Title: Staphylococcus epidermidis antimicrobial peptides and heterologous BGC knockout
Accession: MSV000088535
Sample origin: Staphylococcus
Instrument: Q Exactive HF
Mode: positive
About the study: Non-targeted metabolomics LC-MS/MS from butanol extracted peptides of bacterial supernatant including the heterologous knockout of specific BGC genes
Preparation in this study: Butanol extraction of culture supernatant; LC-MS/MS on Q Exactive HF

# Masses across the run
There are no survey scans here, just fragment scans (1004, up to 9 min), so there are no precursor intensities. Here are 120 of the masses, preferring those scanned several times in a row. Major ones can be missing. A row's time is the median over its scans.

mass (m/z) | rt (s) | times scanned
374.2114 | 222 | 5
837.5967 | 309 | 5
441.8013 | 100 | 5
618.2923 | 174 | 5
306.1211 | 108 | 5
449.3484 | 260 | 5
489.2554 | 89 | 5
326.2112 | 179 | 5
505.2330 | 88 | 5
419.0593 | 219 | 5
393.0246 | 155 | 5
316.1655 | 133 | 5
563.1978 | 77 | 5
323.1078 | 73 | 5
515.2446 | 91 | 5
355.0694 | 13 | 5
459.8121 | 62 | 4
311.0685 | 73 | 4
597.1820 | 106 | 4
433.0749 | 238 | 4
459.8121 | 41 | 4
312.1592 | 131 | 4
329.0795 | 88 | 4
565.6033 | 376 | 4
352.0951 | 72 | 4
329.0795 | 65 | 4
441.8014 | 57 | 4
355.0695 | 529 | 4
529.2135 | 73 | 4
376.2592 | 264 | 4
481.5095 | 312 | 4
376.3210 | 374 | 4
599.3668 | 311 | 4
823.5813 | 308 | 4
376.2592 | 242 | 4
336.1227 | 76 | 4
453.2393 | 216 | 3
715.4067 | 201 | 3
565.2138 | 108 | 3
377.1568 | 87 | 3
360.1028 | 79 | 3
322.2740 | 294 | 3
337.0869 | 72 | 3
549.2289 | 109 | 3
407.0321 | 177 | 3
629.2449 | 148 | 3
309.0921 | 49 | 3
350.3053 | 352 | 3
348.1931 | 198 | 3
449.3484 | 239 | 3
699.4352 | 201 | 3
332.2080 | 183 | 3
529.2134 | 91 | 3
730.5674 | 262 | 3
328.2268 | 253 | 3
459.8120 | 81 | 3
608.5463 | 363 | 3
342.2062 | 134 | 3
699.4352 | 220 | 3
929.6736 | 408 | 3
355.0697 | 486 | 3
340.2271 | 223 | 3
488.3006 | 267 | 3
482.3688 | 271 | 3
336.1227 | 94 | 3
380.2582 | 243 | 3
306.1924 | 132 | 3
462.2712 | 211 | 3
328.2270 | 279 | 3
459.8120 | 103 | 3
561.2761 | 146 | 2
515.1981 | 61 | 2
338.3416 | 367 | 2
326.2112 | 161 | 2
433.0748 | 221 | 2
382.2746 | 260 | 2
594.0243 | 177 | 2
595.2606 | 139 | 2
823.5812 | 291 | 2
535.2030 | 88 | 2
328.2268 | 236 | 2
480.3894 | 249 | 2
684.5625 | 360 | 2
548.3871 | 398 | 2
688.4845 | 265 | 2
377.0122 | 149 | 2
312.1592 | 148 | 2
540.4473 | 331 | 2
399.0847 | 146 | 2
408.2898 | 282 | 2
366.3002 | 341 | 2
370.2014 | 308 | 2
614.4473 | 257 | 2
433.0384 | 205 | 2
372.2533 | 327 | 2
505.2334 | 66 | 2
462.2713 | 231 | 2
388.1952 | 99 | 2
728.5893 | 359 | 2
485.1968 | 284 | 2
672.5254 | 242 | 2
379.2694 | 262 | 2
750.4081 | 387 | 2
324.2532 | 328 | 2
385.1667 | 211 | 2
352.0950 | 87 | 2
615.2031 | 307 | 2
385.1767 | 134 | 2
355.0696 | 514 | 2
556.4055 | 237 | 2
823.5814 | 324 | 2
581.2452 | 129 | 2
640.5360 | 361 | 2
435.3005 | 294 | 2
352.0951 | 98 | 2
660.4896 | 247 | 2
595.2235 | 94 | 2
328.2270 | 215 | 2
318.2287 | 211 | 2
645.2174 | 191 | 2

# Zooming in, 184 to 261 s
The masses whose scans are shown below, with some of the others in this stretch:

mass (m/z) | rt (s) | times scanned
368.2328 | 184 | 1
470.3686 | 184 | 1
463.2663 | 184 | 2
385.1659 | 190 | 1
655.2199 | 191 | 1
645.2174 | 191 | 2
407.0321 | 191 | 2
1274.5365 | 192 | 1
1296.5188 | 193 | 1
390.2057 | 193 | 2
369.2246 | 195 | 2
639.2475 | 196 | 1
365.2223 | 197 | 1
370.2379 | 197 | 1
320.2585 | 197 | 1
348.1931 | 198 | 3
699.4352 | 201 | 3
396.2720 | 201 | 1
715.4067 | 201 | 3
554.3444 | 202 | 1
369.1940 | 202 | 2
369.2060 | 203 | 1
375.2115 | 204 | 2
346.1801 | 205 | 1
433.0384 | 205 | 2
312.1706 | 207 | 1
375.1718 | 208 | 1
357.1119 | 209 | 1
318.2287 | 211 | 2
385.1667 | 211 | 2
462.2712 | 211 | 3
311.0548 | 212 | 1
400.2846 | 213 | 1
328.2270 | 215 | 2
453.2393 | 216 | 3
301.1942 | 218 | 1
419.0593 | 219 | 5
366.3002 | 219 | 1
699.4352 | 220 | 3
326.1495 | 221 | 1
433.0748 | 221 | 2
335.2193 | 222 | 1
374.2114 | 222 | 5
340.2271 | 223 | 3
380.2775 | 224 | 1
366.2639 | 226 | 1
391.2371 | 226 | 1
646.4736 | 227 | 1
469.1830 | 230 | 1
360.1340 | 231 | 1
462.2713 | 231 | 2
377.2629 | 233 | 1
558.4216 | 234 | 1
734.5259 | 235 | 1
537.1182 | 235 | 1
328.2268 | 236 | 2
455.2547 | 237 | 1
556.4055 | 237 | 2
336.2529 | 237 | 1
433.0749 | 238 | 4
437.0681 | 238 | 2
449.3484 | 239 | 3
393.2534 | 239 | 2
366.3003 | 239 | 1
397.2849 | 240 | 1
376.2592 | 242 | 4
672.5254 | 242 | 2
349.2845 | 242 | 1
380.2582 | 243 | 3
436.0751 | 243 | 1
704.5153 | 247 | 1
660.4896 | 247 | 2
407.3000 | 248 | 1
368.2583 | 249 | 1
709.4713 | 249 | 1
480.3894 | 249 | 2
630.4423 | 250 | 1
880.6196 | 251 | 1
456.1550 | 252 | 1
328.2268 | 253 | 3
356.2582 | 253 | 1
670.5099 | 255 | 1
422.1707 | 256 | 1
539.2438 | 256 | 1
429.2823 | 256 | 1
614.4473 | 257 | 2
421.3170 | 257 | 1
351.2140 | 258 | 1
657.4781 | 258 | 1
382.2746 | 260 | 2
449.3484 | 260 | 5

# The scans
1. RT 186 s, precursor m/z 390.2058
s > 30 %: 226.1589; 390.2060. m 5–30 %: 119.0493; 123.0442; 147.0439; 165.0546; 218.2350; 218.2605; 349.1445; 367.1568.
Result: Ion formula probably C25H28NO3+. Estimated probability 0.79.
Peaks:
- 390.2060 = C25H28NO3+ (precursor)
- 226.1589 = C16H20N+
- 165.0546 = C9H9O3+
- 147.0439 = C9H7O2+
- 123.0442 = C7H7O2+
- 119.0493 = C8H7O+

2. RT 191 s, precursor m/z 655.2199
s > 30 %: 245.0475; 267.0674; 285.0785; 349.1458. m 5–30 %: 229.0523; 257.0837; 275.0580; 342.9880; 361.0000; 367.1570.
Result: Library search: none. No formula scored well.

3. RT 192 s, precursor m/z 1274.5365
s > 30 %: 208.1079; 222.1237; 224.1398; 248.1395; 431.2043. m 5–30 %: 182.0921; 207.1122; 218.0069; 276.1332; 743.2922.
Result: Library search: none. No formula scored well.

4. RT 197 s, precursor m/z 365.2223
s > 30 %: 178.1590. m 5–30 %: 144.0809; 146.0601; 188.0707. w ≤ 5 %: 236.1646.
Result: The ion is C23H29N2O2+. Estimated probability 0.97.
Peaks:
- 188.0707 = C11H10NO2+
- 178.1590 = C12H20N+
- 146.0601 = C9H8NO+
- 144.0809 = C10H10N+

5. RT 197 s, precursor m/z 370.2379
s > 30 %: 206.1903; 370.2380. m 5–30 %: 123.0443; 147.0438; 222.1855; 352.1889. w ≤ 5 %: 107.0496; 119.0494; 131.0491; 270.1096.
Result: The ion is C23H32NO3+. Estimated probability 0.99.
Peaks:
- 370.2380 = C23H32NO3+ (precursor)
- 222.1855 = C14H24NO+
- 206.1903 = C14H24N+
- 147.0438 = C9H7O2+
- 131.0491 = C9H7O+
- 123.0443 = C7H7O2+
- 119.0494 = C8H7O+
- 107.0496 = C7H7O+

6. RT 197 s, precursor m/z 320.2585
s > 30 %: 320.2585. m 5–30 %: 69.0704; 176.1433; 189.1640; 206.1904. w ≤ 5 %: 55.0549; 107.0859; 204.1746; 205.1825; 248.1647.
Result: Likely formula C20H33NO2 ([M+H]+, ion C20H34NO2+). Estimated probability 0.83.
Peaks:
- 320.2585 = C20H34NO2+ (precursor)
- 248.1647 = C15H22NO2+ (C5H12 lost)
- 206.1904 = C14H24N+
- 205.1825 = C14H23N+•
- 204.1746 = C14H22N+
- 189.1640 = C14H21+
- 176.1433 = C12H18N+
- 107.0859 = C8H11+
- 69.0704 = C5H9+
- 55.0549 = C4H7+

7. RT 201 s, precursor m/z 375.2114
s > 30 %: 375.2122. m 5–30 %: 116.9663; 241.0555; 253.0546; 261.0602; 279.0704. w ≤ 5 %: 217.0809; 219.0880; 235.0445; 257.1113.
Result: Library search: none. No formula scored well.

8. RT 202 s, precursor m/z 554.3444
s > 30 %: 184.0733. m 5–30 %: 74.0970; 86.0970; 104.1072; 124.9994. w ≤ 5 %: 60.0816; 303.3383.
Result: Tentatively the lipid PC 18:0;O (C26H52NO9P, [M+H]+). Estimated probability 0.91.
Peaks:
- 184.0733 = C5H15NO4P+
- 124.9994 = C2H6O4P+
- 104.1072 = C5H14NO+
- 86.0970 = C5H12N+
- 74.0970 = C4H12N+

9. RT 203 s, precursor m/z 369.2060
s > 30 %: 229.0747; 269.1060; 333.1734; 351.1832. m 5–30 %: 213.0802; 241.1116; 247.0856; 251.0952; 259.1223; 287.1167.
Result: Reads as metal adduct ion. Estimated probability 0.53.

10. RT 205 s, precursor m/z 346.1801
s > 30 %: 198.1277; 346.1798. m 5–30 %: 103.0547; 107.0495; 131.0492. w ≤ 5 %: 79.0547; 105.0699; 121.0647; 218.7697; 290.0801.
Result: The ion is C23H24NO2+. Estimated probability 0.99.
Peaks:
- 346.1798 = C23H24NO2+ (precursor)
- 198.1277 = C14H16N+
- 131.0492 = C9H7O+
- 121.0647 = C8H9O+
- 107.0495 = C7H7O+
- 103.0547 = C8H7+
- 79.0547 = C6H7+

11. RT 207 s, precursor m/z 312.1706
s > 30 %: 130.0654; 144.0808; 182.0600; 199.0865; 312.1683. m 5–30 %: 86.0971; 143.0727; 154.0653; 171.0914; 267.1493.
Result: The ion is C18H22N3O2+. Estimated probability 1.00.
Peaks:
- 312.1683 = C18H22N3O2+ (precursor)
- 267.1493 = C17H19N2O+ (CH3NO lost)
- 199.0865 = C12H11N2O+
- 182.0600 = C12H8NO+
- 171.0914 = C11H11N2+
- 154.0653 = C11H8N+
- 144.0808 = C10H10N+
- 143.0727 = C10H9N+•
- 130.0654 = C9H8N+
- 86.0971 = C5H12N+

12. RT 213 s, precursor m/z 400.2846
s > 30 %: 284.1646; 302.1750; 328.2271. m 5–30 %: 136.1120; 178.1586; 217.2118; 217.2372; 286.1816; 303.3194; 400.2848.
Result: The ion is C25H38NO3+. Estimated probability 0.99. Likely class: Carboxylic acids and derivatives.
Peaks:
- 400.2848 = C25H38NO3+ (precursor)
- 328.2271 = C21H30NO2+ (C4H8O lost)
- 302.1750 = C18H24NO3+ (C7H14 lost)
- 286.1816 = C18H24NO2+
- 284.1646 = C18H22NO2+
- 178.1586 = C12H20N+
- 136.1120 = C9H14N+

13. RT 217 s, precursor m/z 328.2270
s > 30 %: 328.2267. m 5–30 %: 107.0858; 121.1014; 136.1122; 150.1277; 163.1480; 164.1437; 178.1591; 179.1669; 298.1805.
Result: Likely formula C21H29NO2 ([M+H]+, ion C21H30NO2+). Estimated probability 0.87.
Peaks:
- 328.2267 = C21H30NO2+ (precursor)
- 298.1805 = C19H24NO2+ (C2H6 lost)
- 178.1591 = C12H20N+
- 164.1437 = C11H18N+
- 163.1480 = C12H19+
- 150.1277 = C10H16N+
- 136.1122 = C9H14N+
- 121.1014 = C9H13+
- 107.0858 = C8H11+

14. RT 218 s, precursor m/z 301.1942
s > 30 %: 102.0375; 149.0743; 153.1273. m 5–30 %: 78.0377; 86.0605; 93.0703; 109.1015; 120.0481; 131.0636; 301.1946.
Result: Best formula C15H28N2O2S as [M+H]+; not identified further.
Peaks:
- 301.1946 = C15H29N2O2S+ (precursor)
- 153.1273 = C10H17O+
- 149.0743 = C5H13N2OS+
- 131.0636 = C5H11N2S+
- 120.0481 = C4H10NOS+
- 109.1015 = C8H13+
- 102.0375 = C4H8NS+
- 93.0703 = C7H9+
- 86.0605 = C4H8NO+
- 78.0377 = C2H8NS+

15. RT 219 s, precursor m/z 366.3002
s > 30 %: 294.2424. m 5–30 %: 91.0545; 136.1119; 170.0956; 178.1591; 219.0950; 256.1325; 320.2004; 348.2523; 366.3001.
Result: The ion is C22H40NO3+.

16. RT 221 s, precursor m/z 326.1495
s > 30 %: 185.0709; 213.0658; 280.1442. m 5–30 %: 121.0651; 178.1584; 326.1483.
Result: Likely formula C18H19N3O3 ([M+H]+, ion C18H20N3O3+). Estimated probability 0.99.
Peaks:
- 326.1483 = C18H20N3O3+ (precursor)
- 213.0658 = C12H9N2O2+
- 185.0709 = C11H9N2O+
- 121.0651 = C8H9O+
Chance of each structure for C18H19N3O3 [M+H]+:
- 0.22 CC(C)CC(NC(=O)c1cc2c(cn1)[nH]c1ccccc12)C(=O)O
- 0.18 CCC(C)C(NC(=O)c1cc2c(cn1)[nH]c1ccccc12)C(=O)O
- 0.60 other

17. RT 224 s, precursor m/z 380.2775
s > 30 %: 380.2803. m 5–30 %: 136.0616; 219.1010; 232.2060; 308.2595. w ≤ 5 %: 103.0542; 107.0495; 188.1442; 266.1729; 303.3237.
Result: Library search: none. No formula scored well. Low-mass fragments fit 136.0616 C5H6N5+, 107.0495 C7H7O+, 103.0542 C8H7+. Often a marker: 136.0616 (protonated adenine); isomers are possible.

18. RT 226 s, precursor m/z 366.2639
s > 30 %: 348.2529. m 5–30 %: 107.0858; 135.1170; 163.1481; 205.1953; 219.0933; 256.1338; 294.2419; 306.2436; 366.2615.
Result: The ion is C21H36NO4+.

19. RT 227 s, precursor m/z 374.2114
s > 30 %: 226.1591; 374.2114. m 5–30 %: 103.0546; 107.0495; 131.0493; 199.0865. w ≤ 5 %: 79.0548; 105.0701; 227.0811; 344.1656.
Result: The ion is C25H28NO2+. Estimated probability 0.99.
Peaks:
- 374.2114 = C25H28NO2+ (precursor)
- 344.1656 = C23H22NO2+ (C2H6 lost)
- 226.1591 = C16H20N+
- 131.0493 = C9H7O+
- 107.0495 = C7H7O+
- 103.0546 = C8H7+
- 79.0548 = C6H7+

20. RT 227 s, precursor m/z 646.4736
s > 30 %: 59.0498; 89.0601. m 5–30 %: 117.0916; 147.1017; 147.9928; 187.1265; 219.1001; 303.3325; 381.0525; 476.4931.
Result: Likely formula C31H64O12 ([M+NH4]+, ion C31H68NO12+). Estimated probability 0.92.
Peaks:
- 147.1017 = C7H15O3+
- 117.0916 = C6H13O2+
- 89.0601 = C4H9O2+
- 59.0498 = C3H7O+

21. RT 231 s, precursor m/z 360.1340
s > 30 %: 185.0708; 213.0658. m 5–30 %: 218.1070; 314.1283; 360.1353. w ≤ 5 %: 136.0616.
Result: Likely formula C21H17N3O3 ([M+H]+, ion C21H18N3O3+). Estimated probability 0.98. Likely class: Carboxylic acids and derivatives.
Peaks:
- 360.1353 = C21H18N3O3+ (precursor)
- 213.0658 = C12H9N2O2+
- 185.0708 = C11H9N2O+
Chance of each structure for C21H17N3O3 [M+H]+:
- 0.48 O=C(NC(Cc1ccccc1)C(=O)O)c1cc2c(cn1)[nH]c1ccccc12
- 0.27 O=C(NC(Cc1ccccc1)C(=O)O)c1nccc2c1[nH]c1ccccc12
- 0.25 other

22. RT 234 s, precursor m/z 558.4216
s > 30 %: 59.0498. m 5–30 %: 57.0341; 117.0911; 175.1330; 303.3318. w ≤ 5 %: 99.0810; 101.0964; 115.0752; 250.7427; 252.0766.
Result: PPG (9), CC(O)COC(C)COC(C)COC(C)COC(C)COC(C)COC(C)COC(C)COC(C)CO; C27H56O10, [M+NH4]+. No standard was run. Estimated probability 0.96.
Peaks:
- 175.1330 = C9H19O3+
- 117.0911 = C6H13O2+
- 115.0752 = C6H11O2+
- 59.0498 = C3H7O+
- 57.0341 = C3H5O+
Chance of each structure for C27H56O10 [M+NH4]+:
- 0.96 PPG (9), CC(O)COC(C)COC(C)COC(C)COC(C)COC(C)COC(C)COC(C)COC(C)CO
- 0.04 other

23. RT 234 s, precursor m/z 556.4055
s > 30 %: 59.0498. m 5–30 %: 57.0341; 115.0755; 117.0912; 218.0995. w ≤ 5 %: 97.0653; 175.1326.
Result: Likely formula C27H54O10 ([M+NH4]+, ion C27H58NO10+). Estimated probability 0.94.
Peaks:
- 175.1326 = C9H19O3+
- 117.0912 = C6H13O2+
- 115.0755 = C6H11O2+
- 59.0498 = C3H7O+
- 57.0341 = C3H5O+
Chance of each structure for C27H54O10 [M+NH4]+:
- 0.11 CC(O)COC(C)COC(C)COC(C)COC(C)COC(C)COC(C)COC(C)COCC1CO1 (in silico)
- 0.03 CC(CO)OCC(C)OCC(C)OCC(C)OCC(C)OCC(C)OCC(C)OCC(C)OCC1CO1 (in silico)
- 0.86 other

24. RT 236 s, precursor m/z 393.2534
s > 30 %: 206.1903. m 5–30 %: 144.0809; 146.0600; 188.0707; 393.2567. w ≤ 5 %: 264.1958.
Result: The ion is C25H33N2O2+. Estimated probability 0.99.
Peaks:
- 393.2567 = C25H33N2O2+ (precursor)
- 206.1903 = C14H24N+
- 188.0707 = C11H10NO2+
- 146.0600 = C9H8NO+
- 144.0809 = C10H10N+

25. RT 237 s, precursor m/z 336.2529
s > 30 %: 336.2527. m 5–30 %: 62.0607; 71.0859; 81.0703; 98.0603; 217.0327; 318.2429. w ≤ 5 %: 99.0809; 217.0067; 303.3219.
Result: The ion is C20H34NO3+. Estimated probability 1.00.
Peaks:
- 336.2527 = C20H34NO3+ (precursor)
- 318.2429 = C20H32NO2+ (H2O lost)
- 99.0809 = C6H11O+
- 98.0603 = C5H8NO+
- 81.0703 = C6H9+
- 71.0859 = C5H11+
- 62.0607 = C2H8NO+

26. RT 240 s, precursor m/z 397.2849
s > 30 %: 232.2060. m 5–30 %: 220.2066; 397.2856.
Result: Likely formula C25H36N2O2 ([M+H]+, ion C25H37N2O2+). Estimated probability 0.87. Likely class: Carboxylic acids and derivatives.
Peaks:
- 397.2856 = C25H37N2O2+ (precursor)
- 232.2060 = C16H26N+
- 220.2066 = C15H26N+

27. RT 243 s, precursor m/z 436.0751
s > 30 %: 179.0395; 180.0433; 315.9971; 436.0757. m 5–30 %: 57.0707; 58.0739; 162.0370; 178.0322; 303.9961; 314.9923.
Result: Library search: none. No formula scored well.

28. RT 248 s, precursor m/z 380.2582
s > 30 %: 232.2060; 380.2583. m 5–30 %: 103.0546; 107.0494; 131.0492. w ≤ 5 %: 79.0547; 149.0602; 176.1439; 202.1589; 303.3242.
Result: The ion is C25H34NO2+. Estimated probability 0.99.
Peaks:
- 380.2583 = C25H34NO2+ (precursor)
- 232.2060 = C16H26N+
- 202.1589 = C14H20N+
- 149.0602 = C9H9O2+
- 131.0492 = C9H7O+
- 107.0494 = C7H7O+
- 103.0546 = C8H7+
- 79.0547 = C6H7+

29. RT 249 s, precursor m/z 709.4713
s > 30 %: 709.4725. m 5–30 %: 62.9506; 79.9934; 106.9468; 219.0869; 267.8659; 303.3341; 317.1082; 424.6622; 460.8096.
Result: Ion formula probably C34H70NaO13+. This ion alone may not settle the call.

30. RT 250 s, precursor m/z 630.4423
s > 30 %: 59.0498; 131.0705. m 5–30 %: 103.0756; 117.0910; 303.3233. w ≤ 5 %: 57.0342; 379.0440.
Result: Likely formula C30H60O12 ([M+NH4]+, ion C30H64NO12+). Estimated probability 0.94.
Peaks:
- 131.0705 = C6H11O3+
- 117.0910 = C6H13O2+
- 103.0756 = C5H11O2+
- 59.0498 = C3H7O+
Chance of each structure for C30H60O12 [M+NH4]+:
- 0.11 CC(O)COC(C)COC(C)COC(C)COC(C)COC(C)COC(C)COC(C)COC(C)COC(C)C(=O)O (in silico)
- 0.04 CC(O)COC(C)COC(C)COC(C)COC(C)COC(C)COC(C)COC(C)COC(C)COCCC(=O)O
- 0.85 other

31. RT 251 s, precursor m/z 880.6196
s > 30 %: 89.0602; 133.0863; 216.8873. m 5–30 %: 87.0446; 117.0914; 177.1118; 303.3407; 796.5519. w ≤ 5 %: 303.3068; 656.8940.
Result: Likely formula C42H86O17 ([M+NH4]+, ion C42H90NO17+). Estimated probability 0.73.
Peaks:
- 177.1118 = C8H17O4+
- 133.0863 = C6H13O3+
- 117.0914 = C6H13O2+
- 89.0602 = C4H9O2+
- 87.0446 = C4H7O2+

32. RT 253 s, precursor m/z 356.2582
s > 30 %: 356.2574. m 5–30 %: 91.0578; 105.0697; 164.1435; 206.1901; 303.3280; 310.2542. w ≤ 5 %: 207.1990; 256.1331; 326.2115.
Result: Ion formula probably C23H34NO2+. Estimated probability 0.74.
Peaks:
- 356.2574 = C23H34NO2+ (precursor)
- 326.2115 = C21H28NO2+ (C2H6 lost)
- 310.2542 = C22H32N+ (CH2O2 lost)
- 256.1331 = C16H18NO2+
- 206.1901 = C14H24N+
- 164.1435 = C11H18N+
- 105.0697 = C8H9+

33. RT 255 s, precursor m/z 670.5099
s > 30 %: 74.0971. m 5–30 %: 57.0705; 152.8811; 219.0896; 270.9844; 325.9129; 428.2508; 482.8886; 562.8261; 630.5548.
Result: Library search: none. Candidate ion formulas, none certain: C34H72NO11+, score 0.18. Low-mass fragments fit 74.0971 C4H12N+.

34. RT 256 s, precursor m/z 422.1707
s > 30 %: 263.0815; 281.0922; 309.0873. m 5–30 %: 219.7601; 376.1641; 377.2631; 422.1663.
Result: Likely formula C23H23N3O5 ([M+H]+, ion C23H24N3O5+). Estimated probability 0.87.
Peaks:
- 309.0873 = C17H13N2O4+
- 281.0922 = C16H13N2O3+
- 263.0815 = C16H11N2O2+
Chance of each structure for C23H23N3O5 [M+H]+:
- 0.11 CC(C)CC(NC(=O)c1cc2c([nH]c3ccccc32)c(-c2ccc(CO)o2)n1)C(=O)O (in silico)
- 0.08 CCC(C)C(NC(=O)c1cc2c([nH]c3ccccc32)c(-c2ccc(CO)o2)n1)C(=O)O (in silico)
- 0.81 other

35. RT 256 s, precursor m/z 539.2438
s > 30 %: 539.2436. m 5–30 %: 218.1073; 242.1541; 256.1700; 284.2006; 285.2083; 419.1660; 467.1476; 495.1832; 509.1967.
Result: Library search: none. No formula scored well.

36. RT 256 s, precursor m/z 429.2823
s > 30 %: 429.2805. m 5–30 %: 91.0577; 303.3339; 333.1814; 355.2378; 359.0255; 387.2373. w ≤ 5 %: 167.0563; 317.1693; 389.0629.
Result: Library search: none. No formula scored well. Losses from the precursor: C3H6 to 387.2373. Low-mass fragments fit 167.0563 C6H7N4O2+.

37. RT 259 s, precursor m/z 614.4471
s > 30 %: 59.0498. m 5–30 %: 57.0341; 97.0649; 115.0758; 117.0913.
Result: Likely formula C30H60O11 ([M+NH4]+, ion C30H64NO11+). Estimated probability 0.96.
Peaks:
- 117.0913 = C6H13O2+
- 115.0758 = C6H11O2+
- 97.0649 = C6H9O+
- 59.0498 = C3H7O+
- 57.0341 = C3H5O+
Chance of each structure for C30H60O11 [M+NH4]+:
- 0.16 CC(O)COC(C)COC(C)COC(C)COC(C)COC(C)COC(C)COC(C)COC(C)COCC1CO1 (in silico)
- 0.06 CC(CO)OCC(C)OCC(C)OCC(C)OCC(C)OCC(C)OCC(C)OCC(C)OCC(C)OCC1CO1 (in silico)
- 0.78 other

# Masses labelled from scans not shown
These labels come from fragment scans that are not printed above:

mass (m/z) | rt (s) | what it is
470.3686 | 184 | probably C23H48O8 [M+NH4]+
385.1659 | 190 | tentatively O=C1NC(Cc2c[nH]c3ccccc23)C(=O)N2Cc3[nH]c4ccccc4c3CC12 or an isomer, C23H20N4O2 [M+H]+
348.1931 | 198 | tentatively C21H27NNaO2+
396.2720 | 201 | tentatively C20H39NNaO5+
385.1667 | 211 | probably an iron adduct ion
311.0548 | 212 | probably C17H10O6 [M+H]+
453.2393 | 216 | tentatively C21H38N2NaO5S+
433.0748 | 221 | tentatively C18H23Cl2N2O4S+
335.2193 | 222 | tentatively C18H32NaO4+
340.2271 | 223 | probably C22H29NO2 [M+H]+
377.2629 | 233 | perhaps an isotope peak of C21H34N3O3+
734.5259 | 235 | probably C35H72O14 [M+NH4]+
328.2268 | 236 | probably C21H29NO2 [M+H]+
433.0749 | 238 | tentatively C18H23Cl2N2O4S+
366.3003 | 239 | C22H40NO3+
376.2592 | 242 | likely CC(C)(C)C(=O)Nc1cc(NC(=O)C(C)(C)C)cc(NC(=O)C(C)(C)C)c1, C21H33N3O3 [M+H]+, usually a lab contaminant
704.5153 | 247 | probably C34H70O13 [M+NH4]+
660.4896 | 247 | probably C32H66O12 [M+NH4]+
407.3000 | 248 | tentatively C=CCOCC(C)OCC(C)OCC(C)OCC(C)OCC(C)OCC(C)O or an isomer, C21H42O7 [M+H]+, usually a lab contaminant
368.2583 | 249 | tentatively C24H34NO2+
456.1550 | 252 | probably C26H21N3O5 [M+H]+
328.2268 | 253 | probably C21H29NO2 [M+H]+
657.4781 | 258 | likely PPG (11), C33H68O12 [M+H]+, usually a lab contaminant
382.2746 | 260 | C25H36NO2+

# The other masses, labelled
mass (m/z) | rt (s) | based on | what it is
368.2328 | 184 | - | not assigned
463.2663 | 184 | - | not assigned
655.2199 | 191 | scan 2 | not assigned
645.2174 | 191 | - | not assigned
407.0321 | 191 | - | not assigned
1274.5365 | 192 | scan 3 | not assigned
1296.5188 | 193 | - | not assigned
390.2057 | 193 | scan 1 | tentatively C25H28NO3+
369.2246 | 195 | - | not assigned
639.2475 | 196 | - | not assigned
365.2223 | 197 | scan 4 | C23H29N2O2+
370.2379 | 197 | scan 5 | C23H32NO3+
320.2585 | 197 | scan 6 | probably C20H33NO2 [M+H]+
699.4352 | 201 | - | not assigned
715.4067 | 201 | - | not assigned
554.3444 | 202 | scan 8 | tentatively PC 18:0;O, C26H52NO9P [M+H]+
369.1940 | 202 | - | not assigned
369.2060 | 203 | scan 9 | probably a metal adduct ion
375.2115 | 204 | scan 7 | not assigned
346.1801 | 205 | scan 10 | C23H24NO2+
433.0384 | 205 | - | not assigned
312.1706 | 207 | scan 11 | C18H22N3O2+
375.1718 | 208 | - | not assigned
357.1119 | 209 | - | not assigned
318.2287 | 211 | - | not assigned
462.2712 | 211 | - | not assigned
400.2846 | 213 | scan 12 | C25H38NO3+
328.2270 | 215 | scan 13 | probably C21H29NO2 [M+H]+
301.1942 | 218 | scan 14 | probably C15H28N2O2S [M+H]+
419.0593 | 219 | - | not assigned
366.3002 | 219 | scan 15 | probably C22H40NO3+
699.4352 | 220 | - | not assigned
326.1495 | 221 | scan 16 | probably C18H19N3O3 [M+H]+
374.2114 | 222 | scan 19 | C25H28NO2+
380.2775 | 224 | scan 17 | not assigned
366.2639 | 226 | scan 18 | probably C21H36NO4+
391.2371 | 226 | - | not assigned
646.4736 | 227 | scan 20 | probably C31H64O12 [M+NH4]+
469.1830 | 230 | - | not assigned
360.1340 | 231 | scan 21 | probably C21H17N3O3 [M+H]+
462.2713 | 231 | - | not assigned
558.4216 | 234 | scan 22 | PPG (9), C27H56O10 [M+NH4]+, usually a lab contaminant
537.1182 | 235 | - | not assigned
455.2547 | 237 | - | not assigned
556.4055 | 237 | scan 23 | probably C27H54O10 [M+NH4]+
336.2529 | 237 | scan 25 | C20H34NO3+
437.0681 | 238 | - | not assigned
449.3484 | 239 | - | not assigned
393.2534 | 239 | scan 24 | C25H33N2O2+
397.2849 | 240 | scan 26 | probably C25H36N2O2 [M+H]+
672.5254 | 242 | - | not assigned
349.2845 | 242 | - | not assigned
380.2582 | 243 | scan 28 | C25H34NO2+
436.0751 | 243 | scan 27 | not assigned
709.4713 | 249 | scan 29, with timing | probably [M+Na]+ of the molecule that gives 704.5153 (C34H70O13)
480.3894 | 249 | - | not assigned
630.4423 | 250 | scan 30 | probably C30H60O12 [M+NH4]+
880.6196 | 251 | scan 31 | probably C42H86O17 [M+NH4]+
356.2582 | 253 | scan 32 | tentatively C23H34NO2+
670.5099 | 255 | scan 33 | not assigned
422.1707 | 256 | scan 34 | probably C23H23N3O5 [M+H]+
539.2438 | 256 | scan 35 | not assigned
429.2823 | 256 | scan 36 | not assigned
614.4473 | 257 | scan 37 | probably C30H60O11 [M+NH4]+
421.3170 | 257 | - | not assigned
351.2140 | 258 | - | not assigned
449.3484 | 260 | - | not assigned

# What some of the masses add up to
- At 247 s, 2 masses probably come from one molecule, C34H70O13: 704.5153 [M+NH4]+ and 709.4713 [M+Na]+.